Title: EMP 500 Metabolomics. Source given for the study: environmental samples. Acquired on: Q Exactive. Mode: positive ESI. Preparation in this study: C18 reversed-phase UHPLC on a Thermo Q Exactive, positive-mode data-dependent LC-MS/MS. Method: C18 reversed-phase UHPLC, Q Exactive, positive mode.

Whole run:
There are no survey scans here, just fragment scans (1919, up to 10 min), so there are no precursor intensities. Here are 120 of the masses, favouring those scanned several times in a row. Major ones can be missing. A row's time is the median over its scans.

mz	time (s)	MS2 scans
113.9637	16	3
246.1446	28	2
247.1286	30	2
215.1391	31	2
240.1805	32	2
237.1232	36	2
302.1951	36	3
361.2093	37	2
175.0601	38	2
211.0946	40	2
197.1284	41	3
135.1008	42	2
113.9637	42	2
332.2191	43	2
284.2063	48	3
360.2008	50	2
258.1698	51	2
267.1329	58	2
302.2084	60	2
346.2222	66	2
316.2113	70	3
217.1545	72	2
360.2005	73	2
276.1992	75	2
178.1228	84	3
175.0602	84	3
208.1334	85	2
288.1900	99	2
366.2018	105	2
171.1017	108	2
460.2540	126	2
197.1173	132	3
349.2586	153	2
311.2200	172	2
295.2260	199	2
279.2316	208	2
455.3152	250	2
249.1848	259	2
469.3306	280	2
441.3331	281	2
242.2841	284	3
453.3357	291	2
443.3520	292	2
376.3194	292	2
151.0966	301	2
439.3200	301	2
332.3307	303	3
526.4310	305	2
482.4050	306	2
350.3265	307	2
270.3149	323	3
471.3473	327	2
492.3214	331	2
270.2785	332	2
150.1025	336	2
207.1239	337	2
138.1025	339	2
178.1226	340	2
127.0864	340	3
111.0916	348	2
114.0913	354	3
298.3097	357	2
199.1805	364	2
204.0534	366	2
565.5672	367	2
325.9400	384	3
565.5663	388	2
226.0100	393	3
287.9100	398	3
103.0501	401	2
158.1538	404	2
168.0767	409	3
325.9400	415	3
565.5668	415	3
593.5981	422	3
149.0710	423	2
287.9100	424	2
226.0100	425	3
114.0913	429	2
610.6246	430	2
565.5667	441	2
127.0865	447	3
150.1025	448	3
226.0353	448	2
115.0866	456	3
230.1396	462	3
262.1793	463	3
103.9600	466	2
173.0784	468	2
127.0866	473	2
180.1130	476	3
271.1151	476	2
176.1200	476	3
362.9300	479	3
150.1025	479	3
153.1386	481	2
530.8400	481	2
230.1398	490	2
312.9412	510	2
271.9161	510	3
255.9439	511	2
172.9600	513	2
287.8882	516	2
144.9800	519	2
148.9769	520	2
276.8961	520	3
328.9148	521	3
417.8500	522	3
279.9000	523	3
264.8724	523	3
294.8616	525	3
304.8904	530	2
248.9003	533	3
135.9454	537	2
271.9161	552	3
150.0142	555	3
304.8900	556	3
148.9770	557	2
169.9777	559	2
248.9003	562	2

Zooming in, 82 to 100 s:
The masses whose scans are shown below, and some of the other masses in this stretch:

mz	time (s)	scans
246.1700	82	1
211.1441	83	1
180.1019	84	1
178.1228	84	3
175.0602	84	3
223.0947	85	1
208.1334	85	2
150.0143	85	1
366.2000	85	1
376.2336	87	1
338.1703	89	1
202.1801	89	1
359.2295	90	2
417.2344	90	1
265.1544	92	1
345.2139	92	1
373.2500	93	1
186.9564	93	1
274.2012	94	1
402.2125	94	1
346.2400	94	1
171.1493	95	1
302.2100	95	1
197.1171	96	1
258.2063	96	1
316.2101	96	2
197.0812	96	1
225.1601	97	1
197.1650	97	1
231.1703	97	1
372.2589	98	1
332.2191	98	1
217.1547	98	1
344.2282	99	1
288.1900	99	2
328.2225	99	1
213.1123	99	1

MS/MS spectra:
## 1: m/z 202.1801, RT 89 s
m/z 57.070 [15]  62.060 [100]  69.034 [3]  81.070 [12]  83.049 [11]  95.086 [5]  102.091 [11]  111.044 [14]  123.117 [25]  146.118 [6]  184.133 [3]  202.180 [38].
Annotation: Likely 4-Hydroxy-1-(2-hydroxyethyl)-2,2,6,6-tetramethylpiperidine, CC1(C)CC(O)CC(C)(C)N1CCO (C11H23NO2, [M+H]+). (p = 0.82).
Structure candidates for C11H23NO2 [M+H]+, most likely first:
  4-Hydroxy-1-(2-hydroxyethyl)-2,2,6,6-tetramethylpiperidine, CC1(C)CC(O)CC(C)(C)N1CCO (0.82)
  something else (0.18)
Annotated peaks:
  57.070: C4H9+
  62.060: C2H8NO+
  81.070: C6H9+
  83.049: C5H7O+
  95.086: C7H11+
  102.091: C5H12NO+
  123.117: C9H15+
  146.118: C7H16NO2+
  202.180: C11H24NO2+ precursor

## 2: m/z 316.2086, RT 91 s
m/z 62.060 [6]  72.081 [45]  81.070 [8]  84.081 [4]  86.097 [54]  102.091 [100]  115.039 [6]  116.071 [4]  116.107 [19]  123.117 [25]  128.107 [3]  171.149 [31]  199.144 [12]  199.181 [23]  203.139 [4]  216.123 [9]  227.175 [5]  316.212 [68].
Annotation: Fragments with one fitting formula: 123.117 C9H15+, 115.039 C5H7O3+, 86.097 C5H12N+, 81.070 C6H9+, 72.081 C4H10N+, 62.060 C2H8NO+. Often a marker: 86.097 (leucine or isoleucine immonium); isomers are possible. No formula scored well. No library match.

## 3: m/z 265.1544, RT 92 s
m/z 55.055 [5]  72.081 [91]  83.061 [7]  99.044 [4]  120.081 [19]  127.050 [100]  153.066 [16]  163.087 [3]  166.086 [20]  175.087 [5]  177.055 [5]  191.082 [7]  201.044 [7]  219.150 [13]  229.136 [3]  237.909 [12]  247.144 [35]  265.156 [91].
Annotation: The ion is C14H21N2O3+. (p = 0.99).
Annotated peaks:
  55.055: C4H7+
  72.081: C4H10N+
  83.061: C4H7N2+
  99.044: C5H7O2+
  120.081: C8H10N+
  127.050: C5H7N2O2+
  153.066: C7H9N2O2+
  166.086: C9H12NO2+
  175.087: C10H11N2O+
  177.055: C10H9O3+
  191.082: C10H11N2O2+
  219.150: C13H19N2O+
  247.144: C14H19N2O2+
  265.156: C14H21N2O3+ precursor

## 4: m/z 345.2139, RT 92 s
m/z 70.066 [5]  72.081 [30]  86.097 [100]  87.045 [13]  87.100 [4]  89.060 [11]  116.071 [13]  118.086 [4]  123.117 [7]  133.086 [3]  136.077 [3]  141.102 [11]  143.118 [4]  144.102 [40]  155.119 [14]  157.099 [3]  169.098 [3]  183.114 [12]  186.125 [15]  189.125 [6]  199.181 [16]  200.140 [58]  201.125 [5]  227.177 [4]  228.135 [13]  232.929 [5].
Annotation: Ion C15H29N4O5+, likely [M+H]+ of C15H28N4O5; structure open. (p = 0.89).
Annotated peaks:
  70.066: C4H8N+
  72.081: C4H10N+
  86.097: C5H12N+
  87.045: C4H7O2+
  89.060: C4H9O2+
  116.071: C5H10NO2+
  118.086: C5H12NO2+
  123.117: C9H15+
  141.102: C7H13N2O+
  143.118: C7H15N2O+
  144.102: C7H14NO2+
  155.119: C8H15N2O+
  199.181: C11H23N2O+
  200.140: C9H18N3O2+
  201.125: C9H17N2O3+
  228.135: C10H18N3O3+

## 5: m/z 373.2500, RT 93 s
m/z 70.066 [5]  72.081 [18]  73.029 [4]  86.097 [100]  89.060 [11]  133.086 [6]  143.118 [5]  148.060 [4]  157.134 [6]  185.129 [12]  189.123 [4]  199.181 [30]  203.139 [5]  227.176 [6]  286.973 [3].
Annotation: Fragments with one fitting formula: 89.060 C4H9O2+, 86.097 C5H12N+, 72.081 C4H10N+, 70.066 C4H8N+. Often a marker: 86.097 (leucine or isoleucine immonium); isomers are possible. Tentative formulas, best first: C22H33N2O3+, score 0.10. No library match.

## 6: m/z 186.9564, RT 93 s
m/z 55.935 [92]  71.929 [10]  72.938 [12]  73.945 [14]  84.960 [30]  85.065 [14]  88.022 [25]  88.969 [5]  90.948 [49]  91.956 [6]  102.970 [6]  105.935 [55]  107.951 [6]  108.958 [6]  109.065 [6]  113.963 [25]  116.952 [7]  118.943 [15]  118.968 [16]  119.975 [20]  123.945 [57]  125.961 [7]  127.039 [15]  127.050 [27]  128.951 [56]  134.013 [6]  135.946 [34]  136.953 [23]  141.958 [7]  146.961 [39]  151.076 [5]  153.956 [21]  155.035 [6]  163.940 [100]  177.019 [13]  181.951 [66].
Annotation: Reads as inorganic or metal-containing ion. (p = 0.80)

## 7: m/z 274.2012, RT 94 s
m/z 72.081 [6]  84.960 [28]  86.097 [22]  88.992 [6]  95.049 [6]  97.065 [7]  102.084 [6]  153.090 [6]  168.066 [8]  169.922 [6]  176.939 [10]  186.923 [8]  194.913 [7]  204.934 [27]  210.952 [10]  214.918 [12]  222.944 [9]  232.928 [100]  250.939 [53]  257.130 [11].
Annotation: Reads as inorganic or metal-containing ion. (p = 0.80)

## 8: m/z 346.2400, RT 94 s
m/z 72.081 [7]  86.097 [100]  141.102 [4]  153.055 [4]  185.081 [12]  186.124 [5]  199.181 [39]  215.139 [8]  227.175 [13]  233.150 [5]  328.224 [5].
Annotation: Fragments with one fitting formula: 86.097 C5H12N+, 72.081 C4H10N+. Often a marker: 86.097 (leucine or isoleucine immonium); isomers are possible. No formula scored well. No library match.

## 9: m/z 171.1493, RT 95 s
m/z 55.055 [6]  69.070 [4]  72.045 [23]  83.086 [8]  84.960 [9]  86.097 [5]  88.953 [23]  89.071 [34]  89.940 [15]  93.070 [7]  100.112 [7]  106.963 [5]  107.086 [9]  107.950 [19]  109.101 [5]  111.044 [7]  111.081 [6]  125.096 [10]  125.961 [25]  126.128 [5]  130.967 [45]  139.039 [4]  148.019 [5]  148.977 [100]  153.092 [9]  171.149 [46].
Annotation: Ion formula probably C9H19N2O+. Much of the strong signal is not assigned to this ion.

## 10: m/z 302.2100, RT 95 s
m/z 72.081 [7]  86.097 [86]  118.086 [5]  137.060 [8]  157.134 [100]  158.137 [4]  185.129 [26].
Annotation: Fragments with one fitting formula: 118.086 C5H12NO2+, 86.097 C5H12N+, 72.081 C4H10N+. Often a marker: 86.097 (leucine or isoleucine immonium); isomers are possible. No formula scored well. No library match.

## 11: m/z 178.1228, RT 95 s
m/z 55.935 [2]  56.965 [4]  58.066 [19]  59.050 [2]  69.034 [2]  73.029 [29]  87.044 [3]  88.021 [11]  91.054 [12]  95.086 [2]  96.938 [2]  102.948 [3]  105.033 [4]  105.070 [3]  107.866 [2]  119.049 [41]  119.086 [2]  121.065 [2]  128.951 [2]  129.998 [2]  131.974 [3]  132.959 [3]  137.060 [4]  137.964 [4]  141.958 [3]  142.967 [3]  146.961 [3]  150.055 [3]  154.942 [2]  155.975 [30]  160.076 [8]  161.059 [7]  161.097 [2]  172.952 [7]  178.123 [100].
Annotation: Tentatively trimethyl(phenacyl)azanium, C[N+](C)(C)CC(=O)c1ccccc1 (C11H16NO, [M]+).

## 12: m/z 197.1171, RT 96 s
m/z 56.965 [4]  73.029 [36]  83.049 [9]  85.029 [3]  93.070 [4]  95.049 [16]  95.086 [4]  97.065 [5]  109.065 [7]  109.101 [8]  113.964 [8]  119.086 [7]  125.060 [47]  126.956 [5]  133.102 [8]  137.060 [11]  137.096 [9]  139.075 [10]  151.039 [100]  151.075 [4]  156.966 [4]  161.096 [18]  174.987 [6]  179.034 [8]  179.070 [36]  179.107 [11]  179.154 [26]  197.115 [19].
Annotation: The ion is C11H17O3+.

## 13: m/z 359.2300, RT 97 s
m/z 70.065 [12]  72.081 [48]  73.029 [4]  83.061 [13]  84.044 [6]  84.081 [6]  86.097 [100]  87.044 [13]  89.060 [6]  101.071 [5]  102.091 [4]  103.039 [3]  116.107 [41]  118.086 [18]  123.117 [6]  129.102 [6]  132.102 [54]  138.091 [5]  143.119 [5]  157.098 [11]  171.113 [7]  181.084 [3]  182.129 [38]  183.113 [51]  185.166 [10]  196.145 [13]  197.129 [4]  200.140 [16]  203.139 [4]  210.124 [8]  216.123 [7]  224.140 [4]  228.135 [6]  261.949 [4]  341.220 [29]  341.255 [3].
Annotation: Ion C16H31N4O5+, likely [M+H]+ of C16H30N4O5; structure open. This scan alone may not settle the call. (p = 0.89).
Structure candidates for C16H30N4O5 [M+H]+, most likely first:
  Gln-Val-Leu, CC(C)CC(NC(=O)C(NC(=O)C(N)CCC(N)=O)C(C)C)C(=O)O (0.14)
  Gln-Val-Ile, CCC(C)C(NC(=O)C(NC(=O)C(N)CCC(N)=O)C(C)C)C(=O)O (0.08)
  Gln-Leu-Val, CC(C)CC(NC(=O)C(N)CCC(N)=O)C(=O)NC(C(=O)O)C(C)C (0.04)
  something else (0.74)
Annotated peaks:
  70.065: C4H8N+
  72.081: C4H10N+
  83.061: C4H7N2+
  84.044: C4H6NO+
  84.081: C5H10N+
  86.097: C5H12N+
  87.044: C4H7O2+
  89.060: C4H9O2+
  101.071: C4H9N2O+
  116.107: C6H14NO+
  118.086: C5H12NO2+
  123.117: C9H15+
  129.102: C6H13N2O+
  132.102: C6H14NO2+
  138.091: C8H12NO+
  143.119: C7H15N2O+
  157.098: C7H13N2O2+
  171.113: C8H15N2O2+
  182.129: C9H16N3O+
  183.113: C9H15N2O2+
  185.166: C10H21N2O+
  196.145: C10H18N3O+
  200.140: C9H18N3O2+
  210.124: C10H16N3O2+
  216.123: C10H18NO4+
  228.135: C10H18N3O3+
  341.220: C16H29N4O4+

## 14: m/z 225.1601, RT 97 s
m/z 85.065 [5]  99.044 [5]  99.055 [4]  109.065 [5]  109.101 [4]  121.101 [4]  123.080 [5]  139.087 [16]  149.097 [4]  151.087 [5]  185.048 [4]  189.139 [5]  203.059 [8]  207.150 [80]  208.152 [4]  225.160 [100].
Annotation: Ion formula probably C12H21N2O2+. (p = 0.80).
Annotated peaks:
  85.065: C5H9O+
  99.044: C5H7O2+
  99.055: C4H7N2O+
  109.065: C7H9O+
  109.101: C8H13+
  121.101: C9H13+
  123.080: C8H11O+
  139.087: C7H11N2O+
  149.097: C10H13O+
  151.087: C8H11N2O+
  189.139: C12H17N2+
  207.150: C12H19N2O+
  225.160: C12H21N2O2+ precursor

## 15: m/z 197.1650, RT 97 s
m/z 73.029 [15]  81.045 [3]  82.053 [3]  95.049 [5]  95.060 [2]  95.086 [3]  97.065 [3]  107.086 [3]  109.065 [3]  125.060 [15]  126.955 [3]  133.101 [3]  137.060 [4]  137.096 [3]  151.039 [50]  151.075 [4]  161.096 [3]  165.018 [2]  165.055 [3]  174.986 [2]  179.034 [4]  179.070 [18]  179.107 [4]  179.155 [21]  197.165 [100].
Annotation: Ion C11H21N2O+, likely [M+H]+ of C11H20N2O; structure open.

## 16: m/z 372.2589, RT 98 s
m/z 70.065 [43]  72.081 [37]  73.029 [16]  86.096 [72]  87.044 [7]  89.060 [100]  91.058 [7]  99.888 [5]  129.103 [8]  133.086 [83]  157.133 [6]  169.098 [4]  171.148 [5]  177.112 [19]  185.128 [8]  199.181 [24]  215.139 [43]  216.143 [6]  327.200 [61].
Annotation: Ion formula probably C16H38NO8+. This scan alone may not settle the call. (p = 0.79).
Annotated peaks:
  70.065: C4H8N+
  72.081: C4H10N+
  73.029: C3H5O2+
  86.096: C5H12N+
  87.044: C4H7O2+
  89.060: C4H9O2+
  133.086: C6H13O3+
  177.112: C8H17O4+
  327.200: C14H31O8+

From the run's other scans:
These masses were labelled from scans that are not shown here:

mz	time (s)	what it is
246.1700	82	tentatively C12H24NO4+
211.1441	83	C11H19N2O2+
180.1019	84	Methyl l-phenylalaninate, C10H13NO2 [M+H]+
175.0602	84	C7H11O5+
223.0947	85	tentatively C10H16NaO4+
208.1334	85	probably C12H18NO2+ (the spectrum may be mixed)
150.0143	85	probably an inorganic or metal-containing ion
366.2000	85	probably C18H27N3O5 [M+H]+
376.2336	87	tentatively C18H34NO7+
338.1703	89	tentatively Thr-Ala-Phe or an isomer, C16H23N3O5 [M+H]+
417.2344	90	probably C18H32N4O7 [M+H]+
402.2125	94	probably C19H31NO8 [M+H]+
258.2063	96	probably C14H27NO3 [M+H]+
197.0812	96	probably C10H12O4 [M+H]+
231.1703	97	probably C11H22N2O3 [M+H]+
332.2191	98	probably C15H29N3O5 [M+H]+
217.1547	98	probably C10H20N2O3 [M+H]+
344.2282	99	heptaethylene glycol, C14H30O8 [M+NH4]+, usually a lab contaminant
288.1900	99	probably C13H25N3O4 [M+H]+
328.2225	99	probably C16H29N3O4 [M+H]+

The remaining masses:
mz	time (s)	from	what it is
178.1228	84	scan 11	tentatively trimethyl(phenacyl)azanium, C11H16NO [M]+
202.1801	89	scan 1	likely 4-Hydroxy-1-(2-hydroxyethyl)-2,2,6,6-tetramethylpiperidine, C11H23NO2 [M+H]+, usually a lab contaminant
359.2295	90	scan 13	probably C16H30N4O5 [M+H]+
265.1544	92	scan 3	C14H21N2O3+
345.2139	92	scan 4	probably C15H28N4O5 [M+H]+
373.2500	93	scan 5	no label
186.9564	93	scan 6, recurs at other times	probably an inorganic or metal-containing ion (perhaps background, or a peak's tail)
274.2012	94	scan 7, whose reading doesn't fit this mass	no label
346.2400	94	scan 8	no label
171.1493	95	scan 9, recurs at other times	tentatively C9H19N2O+ (the spectrum may be mixed) (perhaps background, or a peak's tail)
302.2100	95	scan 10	no label
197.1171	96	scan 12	probably C11H17O3+
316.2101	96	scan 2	no label
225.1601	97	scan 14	tentatively C12H21N2O2+
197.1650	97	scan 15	probably C11H20N2O [M+H]+
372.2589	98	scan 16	tentatively C16H38NO8+
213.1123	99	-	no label